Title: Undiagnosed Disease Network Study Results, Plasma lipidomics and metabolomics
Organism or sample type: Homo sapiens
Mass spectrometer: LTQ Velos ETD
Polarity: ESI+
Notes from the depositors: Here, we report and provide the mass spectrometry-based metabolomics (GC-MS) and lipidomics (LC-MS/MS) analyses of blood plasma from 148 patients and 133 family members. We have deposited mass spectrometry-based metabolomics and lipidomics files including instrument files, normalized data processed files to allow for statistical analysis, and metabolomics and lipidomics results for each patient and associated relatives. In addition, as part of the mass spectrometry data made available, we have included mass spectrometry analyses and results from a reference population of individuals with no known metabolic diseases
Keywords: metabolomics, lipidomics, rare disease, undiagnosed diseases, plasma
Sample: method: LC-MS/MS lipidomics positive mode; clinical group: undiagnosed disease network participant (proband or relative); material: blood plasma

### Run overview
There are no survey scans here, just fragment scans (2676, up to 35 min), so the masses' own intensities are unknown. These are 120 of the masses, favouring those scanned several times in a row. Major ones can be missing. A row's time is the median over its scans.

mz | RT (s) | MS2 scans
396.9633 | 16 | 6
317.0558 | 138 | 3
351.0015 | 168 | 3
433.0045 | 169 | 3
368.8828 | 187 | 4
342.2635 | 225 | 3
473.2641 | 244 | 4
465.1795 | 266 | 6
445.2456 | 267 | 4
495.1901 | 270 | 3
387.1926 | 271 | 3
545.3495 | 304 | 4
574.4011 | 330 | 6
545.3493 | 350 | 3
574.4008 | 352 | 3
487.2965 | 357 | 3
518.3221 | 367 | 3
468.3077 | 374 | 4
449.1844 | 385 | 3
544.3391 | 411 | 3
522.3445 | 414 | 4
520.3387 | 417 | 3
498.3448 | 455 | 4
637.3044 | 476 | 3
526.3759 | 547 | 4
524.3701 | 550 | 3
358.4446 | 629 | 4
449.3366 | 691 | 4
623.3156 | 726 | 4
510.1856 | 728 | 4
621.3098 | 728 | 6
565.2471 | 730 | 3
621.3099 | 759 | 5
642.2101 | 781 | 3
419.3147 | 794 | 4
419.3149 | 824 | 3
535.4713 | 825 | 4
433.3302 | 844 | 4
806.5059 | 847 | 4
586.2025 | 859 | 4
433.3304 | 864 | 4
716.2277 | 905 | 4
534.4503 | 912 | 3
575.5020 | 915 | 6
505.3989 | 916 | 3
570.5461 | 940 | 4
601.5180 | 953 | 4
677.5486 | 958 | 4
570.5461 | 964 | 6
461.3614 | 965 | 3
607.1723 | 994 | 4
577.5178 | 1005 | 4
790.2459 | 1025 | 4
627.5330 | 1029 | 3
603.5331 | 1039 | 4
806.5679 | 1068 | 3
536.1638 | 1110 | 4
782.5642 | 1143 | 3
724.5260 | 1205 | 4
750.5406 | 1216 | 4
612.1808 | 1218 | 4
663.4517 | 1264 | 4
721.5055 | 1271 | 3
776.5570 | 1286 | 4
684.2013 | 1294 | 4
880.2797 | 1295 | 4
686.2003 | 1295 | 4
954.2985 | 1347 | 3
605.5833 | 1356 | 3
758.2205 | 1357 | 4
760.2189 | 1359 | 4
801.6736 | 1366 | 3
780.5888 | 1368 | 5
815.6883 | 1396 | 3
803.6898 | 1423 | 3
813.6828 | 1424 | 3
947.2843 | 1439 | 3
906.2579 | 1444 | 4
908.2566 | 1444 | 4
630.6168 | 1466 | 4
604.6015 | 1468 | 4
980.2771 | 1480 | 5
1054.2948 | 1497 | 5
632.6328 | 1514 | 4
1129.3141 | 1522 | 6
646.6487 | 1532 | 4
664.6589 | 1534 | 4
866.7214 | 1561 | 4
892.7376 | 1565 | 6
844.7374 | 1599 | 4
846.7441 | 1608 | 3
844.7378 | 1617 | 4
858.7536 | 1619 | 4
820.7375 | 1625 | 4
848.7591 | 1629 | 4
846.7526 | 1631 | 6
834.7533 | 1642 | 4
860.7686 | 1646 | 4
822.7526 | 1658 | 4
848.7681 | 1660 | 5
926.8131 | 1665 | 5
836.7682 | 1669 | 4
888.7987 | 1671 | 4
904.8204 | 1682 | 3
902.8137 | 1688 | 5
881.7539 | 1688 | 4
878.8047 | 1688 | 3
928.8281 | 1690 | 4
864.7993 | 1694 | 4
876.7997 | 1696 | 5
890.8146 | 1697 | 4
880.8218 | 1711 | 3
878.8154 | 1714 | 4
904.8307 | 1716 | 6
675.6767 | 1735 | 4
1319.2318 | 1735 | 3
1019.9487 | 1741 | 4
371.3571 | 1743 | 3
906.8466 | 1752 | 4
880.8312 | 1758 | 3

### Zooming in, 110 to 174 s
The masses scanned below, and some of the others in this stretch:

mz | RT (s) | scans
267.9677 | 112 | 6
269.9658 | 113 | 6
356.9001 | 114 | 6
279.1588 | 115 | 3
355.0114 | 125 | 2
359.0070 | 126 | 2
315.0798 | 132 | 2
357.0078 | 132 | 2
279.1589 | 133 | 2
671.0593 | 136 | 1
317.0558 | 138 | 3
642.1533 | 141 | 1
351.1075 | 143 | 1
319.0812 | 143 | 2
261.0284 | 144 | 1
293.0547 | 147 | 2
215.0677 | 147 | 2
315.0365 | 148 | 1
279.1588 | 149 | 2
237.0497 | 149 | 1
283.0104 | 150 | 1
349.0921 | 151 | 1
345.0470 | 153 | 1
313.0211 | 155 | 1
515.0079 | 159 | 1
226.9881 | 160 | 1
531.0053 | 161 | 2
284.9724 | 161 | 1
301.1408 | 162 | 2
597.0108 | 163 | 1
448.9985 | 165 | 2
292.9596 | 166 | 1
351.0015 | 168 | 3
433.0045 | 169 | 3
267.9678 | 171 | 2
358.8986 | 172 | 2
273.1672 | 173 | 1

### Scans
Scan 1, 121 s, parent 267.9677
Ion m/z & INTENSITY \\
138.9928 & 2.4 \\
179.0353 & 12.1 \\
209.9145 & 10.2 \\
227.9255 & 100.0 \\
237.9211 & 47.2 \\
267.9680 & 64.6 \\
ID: Reads as inorganic or metal-containing ion.

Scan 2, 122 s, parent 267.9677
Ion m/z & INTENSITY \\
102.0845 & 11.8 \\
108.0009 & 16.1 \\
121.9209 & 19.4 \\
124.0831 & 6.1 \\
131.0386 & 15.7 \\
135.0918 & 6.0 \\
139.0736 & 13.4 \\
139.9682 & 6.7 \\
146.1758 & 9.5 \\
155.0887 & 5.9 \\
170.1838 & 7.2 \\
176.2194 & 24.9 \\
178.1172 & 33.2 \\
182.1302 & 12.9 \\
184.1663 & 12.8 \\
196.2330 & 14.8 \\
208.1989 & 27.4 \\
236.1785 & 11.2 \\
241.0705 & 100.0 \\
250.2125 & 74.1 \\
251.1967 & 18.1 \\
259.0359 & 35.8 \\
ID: Reads as inorganic or metal-containing ion. This scan alone may not settle the call.

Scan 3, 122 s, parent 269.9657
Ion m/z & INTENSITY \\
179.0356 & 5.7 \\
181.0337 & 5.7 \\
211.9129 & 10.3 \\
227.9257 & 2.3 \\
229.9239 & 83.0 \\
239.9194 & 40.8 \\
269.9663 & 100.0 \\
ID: Reads as inorganic or metal-containing ion.

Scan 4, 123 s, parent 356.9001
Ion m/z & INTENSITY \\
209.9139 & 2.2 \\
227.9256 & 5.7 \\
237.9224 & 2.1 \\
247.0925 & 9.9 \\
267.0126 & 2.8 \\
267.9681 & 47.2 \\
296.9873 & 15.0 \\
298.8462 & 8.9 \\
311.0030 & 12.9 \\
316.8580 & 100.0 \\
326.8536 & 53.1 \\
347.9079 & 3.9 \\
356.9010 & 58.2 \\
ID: Reads as inorganic or metal-containing ion.

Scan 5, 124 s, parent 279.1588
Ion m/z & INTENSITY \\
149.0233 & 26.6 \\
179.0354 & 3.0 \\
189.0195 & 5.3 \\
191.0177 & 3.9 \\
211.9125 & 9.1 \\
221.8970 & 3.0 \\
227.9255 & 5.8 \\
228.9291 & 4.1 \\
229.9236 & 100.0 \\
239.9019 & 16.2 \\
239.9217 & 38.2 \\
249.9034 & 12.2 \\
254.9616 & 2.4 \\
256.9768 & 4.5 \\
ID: Best ion formula, uncertain: C16H23O4+. Some main peaks are unassigned, so the spectrum may be mixed.

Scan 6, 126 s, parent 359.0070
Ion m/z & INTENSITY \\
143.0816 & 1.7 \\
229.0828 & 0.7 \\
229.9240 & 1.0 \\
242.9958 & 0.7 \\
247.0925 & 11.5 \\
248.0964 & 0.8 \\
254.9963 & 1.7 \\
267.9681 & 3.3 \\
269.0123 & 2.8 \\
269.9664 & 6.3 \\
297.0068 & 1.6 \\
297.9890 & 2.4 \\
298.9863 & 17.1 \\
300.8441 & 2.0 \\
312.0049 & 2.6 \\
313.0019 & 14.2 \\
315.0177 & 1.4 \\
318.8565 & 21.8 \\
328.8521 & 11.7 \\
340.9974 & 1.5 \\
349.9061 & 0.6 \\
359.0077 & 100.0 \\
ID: Neutral losses: CH2O2 to 313.0019, C2H4O2 to 298.9863. Fragments with one fitting formula: 143.0816 C6H11N2O2+. No confident formula. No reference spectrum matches.

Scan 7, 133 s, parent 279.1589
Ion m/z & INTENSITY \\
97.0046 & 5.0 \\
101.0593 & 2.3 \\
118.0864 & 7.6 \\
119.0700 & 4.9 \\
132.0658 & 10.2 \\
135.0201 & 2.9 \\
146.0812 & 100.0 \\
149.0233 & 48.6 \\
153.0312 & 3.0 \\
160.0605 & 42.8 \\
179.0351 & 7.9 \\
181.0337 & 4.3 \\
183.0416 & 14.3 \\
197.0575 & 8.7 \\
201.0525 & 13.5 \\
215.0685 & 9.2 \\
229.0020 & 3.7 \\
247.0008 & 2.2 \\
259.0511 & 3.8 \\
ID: The ion is C16H23O4+. This scan alone may not settle the call. Some main peaks are unassigned, so the spectrum may be mixed.

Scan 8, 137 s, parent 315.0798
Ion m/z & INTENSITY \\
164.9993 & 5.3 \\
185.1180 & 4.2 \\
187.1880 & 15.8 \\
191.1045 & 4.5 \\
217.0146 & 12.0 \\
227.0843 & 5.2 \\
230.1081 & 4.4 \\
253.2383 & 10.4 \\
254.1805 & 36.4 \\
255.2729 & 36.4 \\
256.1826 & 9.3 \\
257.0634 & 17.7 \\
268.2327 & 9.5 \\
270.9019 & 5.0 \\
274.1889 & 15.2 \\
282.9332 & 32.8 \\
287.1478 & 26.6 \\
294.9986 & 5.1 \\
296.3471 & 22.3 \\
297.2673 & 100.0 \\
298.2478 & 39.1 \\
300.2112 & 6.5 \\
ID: Best ion formula, uncertain: C10H16N2NaO8+. Another ion of the same compound would help confirm this. Some main peaks are unassigned, so the spectrum may be mixed.

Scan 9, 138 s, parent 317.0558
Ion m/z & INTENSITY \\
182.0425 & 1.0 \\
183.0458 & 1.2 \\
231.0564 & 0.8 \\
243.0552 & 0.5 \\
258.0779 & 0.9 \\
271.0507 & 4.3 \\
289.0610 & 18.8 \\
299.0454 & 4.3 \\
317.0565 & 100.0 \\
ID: Neutral losses: H2O to 299.0454, CO to 289.0610, CH2O2 to 271.0507. Candidate ion formulas, none certain: C13H14N2NaO4S+, score 0.39. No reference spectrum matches.

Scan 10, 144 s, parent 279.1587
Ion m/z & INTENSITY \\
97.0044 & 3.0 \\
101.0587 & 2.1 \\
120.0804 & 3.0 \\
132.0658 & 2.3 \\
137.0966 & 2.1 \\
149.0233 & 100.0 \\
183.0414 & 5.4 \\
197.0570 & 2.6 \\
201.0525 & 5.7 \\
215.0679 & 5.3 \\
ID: Likely formula C16H22O4 ([M+H]+, ion C16H23O4+). Class: Benzene and substituted derivatives. This scan alone may not settle the call.
Peak assignments:
- 149.0233 C8H5O3+ loss of C8H18O

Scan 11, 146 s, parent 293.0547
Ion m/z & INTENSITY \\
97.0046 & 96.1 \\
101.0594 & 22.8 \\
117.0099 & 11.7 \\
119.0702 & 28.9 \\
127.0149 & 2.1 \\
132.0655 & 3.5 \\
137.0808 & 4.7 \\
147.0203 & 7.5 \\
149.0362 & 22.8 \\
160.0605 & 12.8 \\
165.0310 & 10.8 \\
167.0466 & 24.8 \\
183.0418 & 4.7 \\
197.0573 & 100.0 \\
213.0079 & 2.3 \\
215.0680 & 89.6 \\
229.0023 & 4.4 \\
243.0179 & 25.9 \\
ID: Reads as inorganic or metal-containing ion. This scan alone may not settle the call.

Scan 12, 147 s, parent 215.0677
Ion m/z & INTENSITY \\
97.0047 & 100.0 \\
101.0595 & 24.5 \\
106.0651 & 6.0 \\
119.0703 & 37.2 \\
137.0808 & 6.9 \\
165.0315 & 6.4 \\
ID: Best ion formula, uncertain: C6H16O6P+. Class: Organic phosphonic acids and derivatives.
Peak assignments:
- 97.0047 CH6O3P+ loss of C5H10O3
- 101.0595 C5H9O2+
- 119.0703 C5H11O3+ loss of CH5O3P
- 165.0315 C5H10O4P+

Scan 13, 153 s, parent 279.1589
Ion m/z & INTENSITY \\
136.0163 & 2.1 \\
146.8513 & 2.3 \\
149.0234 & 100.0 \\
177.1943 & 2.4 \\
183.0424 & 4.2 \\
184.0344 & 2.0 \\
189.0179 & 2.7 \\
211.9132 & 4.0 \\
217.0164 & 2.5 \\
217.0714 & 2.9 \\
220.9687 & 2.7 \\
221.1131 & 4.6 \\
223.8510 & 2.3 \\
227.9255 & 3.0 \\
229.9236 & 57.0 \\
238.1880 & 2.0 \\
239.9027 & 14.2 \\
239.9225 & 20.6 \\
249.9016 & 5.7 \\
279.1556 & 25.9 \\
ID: [M+H]+ of C16H22O4; a weak lead is Dibutyl phthalate, CCCCOC(=O)c1ccccc1C(=O)OCCCC or something close to it.
Peak assignments:
- 149.0234 C8H5O3+ loss of C8H18O
- 279.1556 C16H23O4+ precursor

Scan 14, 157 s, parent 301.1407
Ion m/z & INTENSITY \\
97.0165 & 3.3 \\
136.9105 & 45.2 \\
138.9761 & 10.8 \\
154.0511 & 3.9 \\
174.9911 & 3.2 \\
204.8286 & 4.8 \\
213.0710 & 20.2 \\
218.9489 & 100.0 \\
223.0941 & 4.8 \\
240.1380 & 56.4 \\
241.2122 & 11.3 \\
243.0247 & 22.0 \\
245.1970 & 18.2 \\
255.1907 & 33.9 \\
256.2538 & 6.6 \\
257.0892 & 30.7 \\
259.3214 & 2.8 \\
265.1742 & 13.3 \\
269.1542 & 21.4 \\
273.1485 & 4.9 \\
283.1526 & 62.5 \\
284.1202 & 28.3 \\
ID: Best ion formula, uncertain: C16H22NaO4+. This scan alone may not settle the call. Some main peaks are unassigned, so the spectrum may be mixed.

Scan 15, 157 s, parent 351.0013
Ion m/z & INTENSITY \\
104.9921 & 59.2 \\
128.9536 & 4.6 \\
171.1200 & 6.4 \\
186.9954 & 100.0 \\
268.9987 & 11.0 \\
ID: Reads as salt cluster ion (C8H12O8Na5+).

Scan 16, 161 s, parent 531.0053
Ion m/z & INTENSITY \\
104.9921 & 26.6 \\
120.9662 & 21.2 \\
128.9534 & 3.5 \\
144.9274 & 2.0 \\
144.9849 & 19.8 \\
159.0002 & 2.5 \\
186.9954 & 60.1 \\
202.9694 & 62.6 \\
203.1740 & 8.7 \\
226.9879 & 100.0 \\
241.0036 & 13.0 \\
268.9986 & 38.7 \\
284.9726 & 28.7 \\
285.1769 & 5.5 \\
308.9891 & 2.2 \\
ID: Reads as inorganic or metal-containing ion. This scan alone may not settle the call.

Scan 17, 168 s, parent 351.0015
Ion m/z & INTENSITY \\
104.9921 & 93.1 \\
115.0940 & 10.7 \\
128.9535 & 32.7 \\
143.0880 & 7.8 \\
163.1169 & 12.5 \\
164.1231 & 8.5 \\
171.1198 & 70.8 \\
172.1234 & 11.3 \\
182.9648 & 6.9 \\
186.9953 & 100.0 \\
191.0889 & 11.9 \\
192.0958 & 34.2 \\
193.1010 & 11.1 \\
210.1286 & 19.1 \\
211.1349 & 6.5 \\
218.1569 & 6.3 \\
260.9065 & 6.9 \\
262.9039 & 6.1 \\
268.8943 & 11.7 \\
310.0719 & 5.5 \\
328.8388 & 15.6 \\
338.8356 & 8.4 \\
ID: Reads as salt cluster ion (C8H12O8Na5+). This scan alone may not settle the call.

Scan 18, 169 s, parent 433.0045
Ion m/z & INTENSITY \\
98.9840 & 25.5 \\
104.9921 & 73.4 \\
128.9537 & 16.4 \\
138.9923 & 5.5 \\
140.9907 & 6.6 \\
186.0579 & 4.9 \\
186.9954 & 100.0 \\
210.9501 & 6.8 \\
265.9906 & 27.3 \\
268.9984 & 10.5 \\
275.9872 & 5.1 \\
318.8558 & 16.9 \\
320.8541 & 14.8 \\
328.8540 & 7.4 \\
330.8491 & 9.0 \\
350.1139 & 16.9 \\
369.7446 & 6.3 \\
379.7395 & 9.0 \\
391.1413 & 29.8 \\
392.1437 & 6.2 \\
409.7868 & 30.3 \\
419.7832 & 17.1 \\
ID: Reads as salt cluster ion (C10H15O10Na6+).

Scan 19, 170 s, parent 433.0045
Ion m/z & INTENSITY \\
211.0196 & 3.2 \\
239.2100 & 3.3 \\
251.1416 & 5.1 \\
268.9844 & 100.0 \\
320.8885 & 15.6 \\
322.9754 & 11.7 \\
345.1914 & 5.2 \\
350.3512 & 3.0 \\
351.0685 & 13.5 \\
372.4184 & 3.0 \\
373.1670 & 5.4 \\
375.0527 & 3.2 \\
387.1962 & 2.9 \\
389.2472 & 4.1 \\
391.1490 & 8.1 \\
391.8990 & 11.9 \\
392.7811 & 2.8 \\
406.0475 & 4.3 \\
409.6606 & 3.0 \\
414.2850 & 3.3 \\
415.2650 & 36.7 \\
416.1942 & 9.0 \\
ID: Reads as salt cluster ion (C10H15O10Na6+). This scan alone may not settle the call.

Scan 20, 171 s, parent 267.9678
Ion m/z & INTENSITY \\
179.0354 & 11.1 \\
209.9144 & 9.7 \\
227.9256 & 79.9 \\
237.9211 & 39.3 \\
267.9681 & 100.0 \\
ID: Reads as inorganic or metal-containing ion.

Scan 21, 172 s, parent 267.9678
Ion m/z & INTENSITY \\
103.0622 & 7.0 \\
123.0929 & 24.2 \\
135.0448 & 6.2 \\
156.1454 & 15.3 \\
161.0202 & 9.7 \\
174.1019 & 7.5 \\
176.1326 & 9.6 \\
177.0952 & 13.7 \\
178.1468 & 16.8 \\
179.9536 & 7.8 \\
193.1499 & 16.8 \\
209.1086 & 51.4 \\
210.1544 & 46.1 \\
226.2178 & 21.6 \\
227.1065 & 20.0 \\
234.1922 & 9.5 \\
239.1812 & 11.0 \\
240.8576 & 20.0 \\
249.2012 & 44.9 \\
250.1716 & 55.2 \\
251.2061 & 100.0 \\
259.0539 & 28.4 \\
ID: Reads as inorganic or metal-containing ion. This scan alone may not settle the call.

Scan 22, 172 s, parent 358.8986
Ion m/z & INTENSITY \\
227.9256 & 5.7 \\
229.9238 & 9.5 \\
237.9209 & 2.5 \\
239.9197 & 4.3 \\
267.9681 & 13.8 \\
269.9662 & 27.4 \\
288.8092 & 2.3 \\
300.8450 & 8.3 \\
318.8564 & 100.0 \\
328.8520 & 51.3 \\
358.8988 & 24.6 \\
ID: Reads as inorganic or metal-containing ion.

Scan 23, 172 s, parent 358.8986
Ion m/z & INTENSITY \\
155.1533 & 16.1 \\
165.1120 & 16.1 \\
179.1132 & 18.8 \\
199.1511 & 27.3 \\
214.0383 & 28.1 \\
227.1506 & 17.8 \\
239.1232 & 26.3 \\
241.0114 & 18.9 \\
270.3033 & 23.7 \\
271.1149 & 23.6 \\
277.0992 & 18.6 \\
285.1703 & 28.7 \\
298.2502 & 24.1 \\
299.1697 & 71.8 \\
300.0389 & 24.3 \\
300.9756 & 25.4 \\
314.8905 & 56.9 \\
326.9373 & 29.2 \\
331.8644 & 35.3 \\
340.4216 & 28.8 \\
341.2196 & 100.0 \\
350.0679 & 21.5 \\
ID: Reads as inorganic or metal-containing ion. This scan alone may not settle the call.

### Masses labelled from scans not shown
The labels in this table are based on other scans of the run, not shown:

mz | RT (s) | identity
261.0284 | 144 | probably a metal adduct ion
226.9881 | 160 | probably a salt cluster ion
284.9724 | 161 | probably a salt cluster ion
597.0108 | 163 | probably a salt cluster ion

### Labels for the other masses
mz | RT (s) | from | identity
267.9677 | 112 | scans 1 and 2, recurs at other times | probably an inorganic or metal-containing ion (perhaps background, or a peak's tail)
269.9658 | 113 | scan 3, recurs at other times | probably an inorganic or metal-containing ion (perhaps background, or a peak's tail)
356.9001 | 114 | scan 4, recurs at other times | probably an inorganic or metal-containing ion (perhaps background, or a peak's tail)
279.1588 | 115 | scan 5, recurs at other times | tentatively C16H23O4+ (the spectrum may be mixed) (perhaps background, or a peak's tail)
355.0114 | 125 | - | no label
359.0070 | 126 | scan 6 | no label
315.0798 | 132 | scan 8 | tentatively C10H16N2NaO8+ (the spectrum may be mixed)
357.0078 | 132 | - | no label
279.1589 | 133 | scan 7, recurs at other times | probably C16H23O4+ (the spectrum may be mixed) (perhaps background, or a peak's tail)
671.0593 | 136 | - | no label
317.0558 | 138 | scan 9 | no label
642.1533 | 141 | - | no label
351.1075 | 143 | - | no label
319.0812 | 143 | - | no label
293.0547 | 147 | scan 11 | probably an inorganic or metal-containing ion
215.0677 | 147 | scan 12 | tentatively C6H16O6P+
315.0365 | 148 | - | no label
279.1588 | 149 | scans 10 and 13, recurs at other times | tentatively Dibutyl phthalate or an isomer, C16H22O4 [M+H]+, usually a lab contaminant (perhaps background, or a peak's tail)
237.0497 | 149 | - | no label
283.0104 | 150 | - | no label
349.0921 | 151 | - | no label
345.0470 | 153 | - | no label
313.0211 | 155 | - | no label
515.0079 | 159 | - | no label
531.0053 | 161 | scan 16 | probably an inorganic or metal-containing ion
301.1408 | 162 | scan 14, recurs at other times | tentatively C16H22NaO4+ (the spectrum may be mixed) (perhaps background, or a peak's tail)
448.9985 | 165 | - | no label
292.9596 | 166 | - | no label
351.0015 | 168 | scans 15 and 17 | probably a salt cluster ion
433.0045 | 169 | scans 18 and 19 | probably a salt cluster ion
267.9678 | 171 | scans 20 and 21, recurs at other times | probably an inorganic or metal-containing ion (perhaps background, or a peak's tail)
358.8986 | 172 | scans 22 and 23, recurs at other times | probably an inorganic or metal-containing ion (perhaps background, or a peak's tail)
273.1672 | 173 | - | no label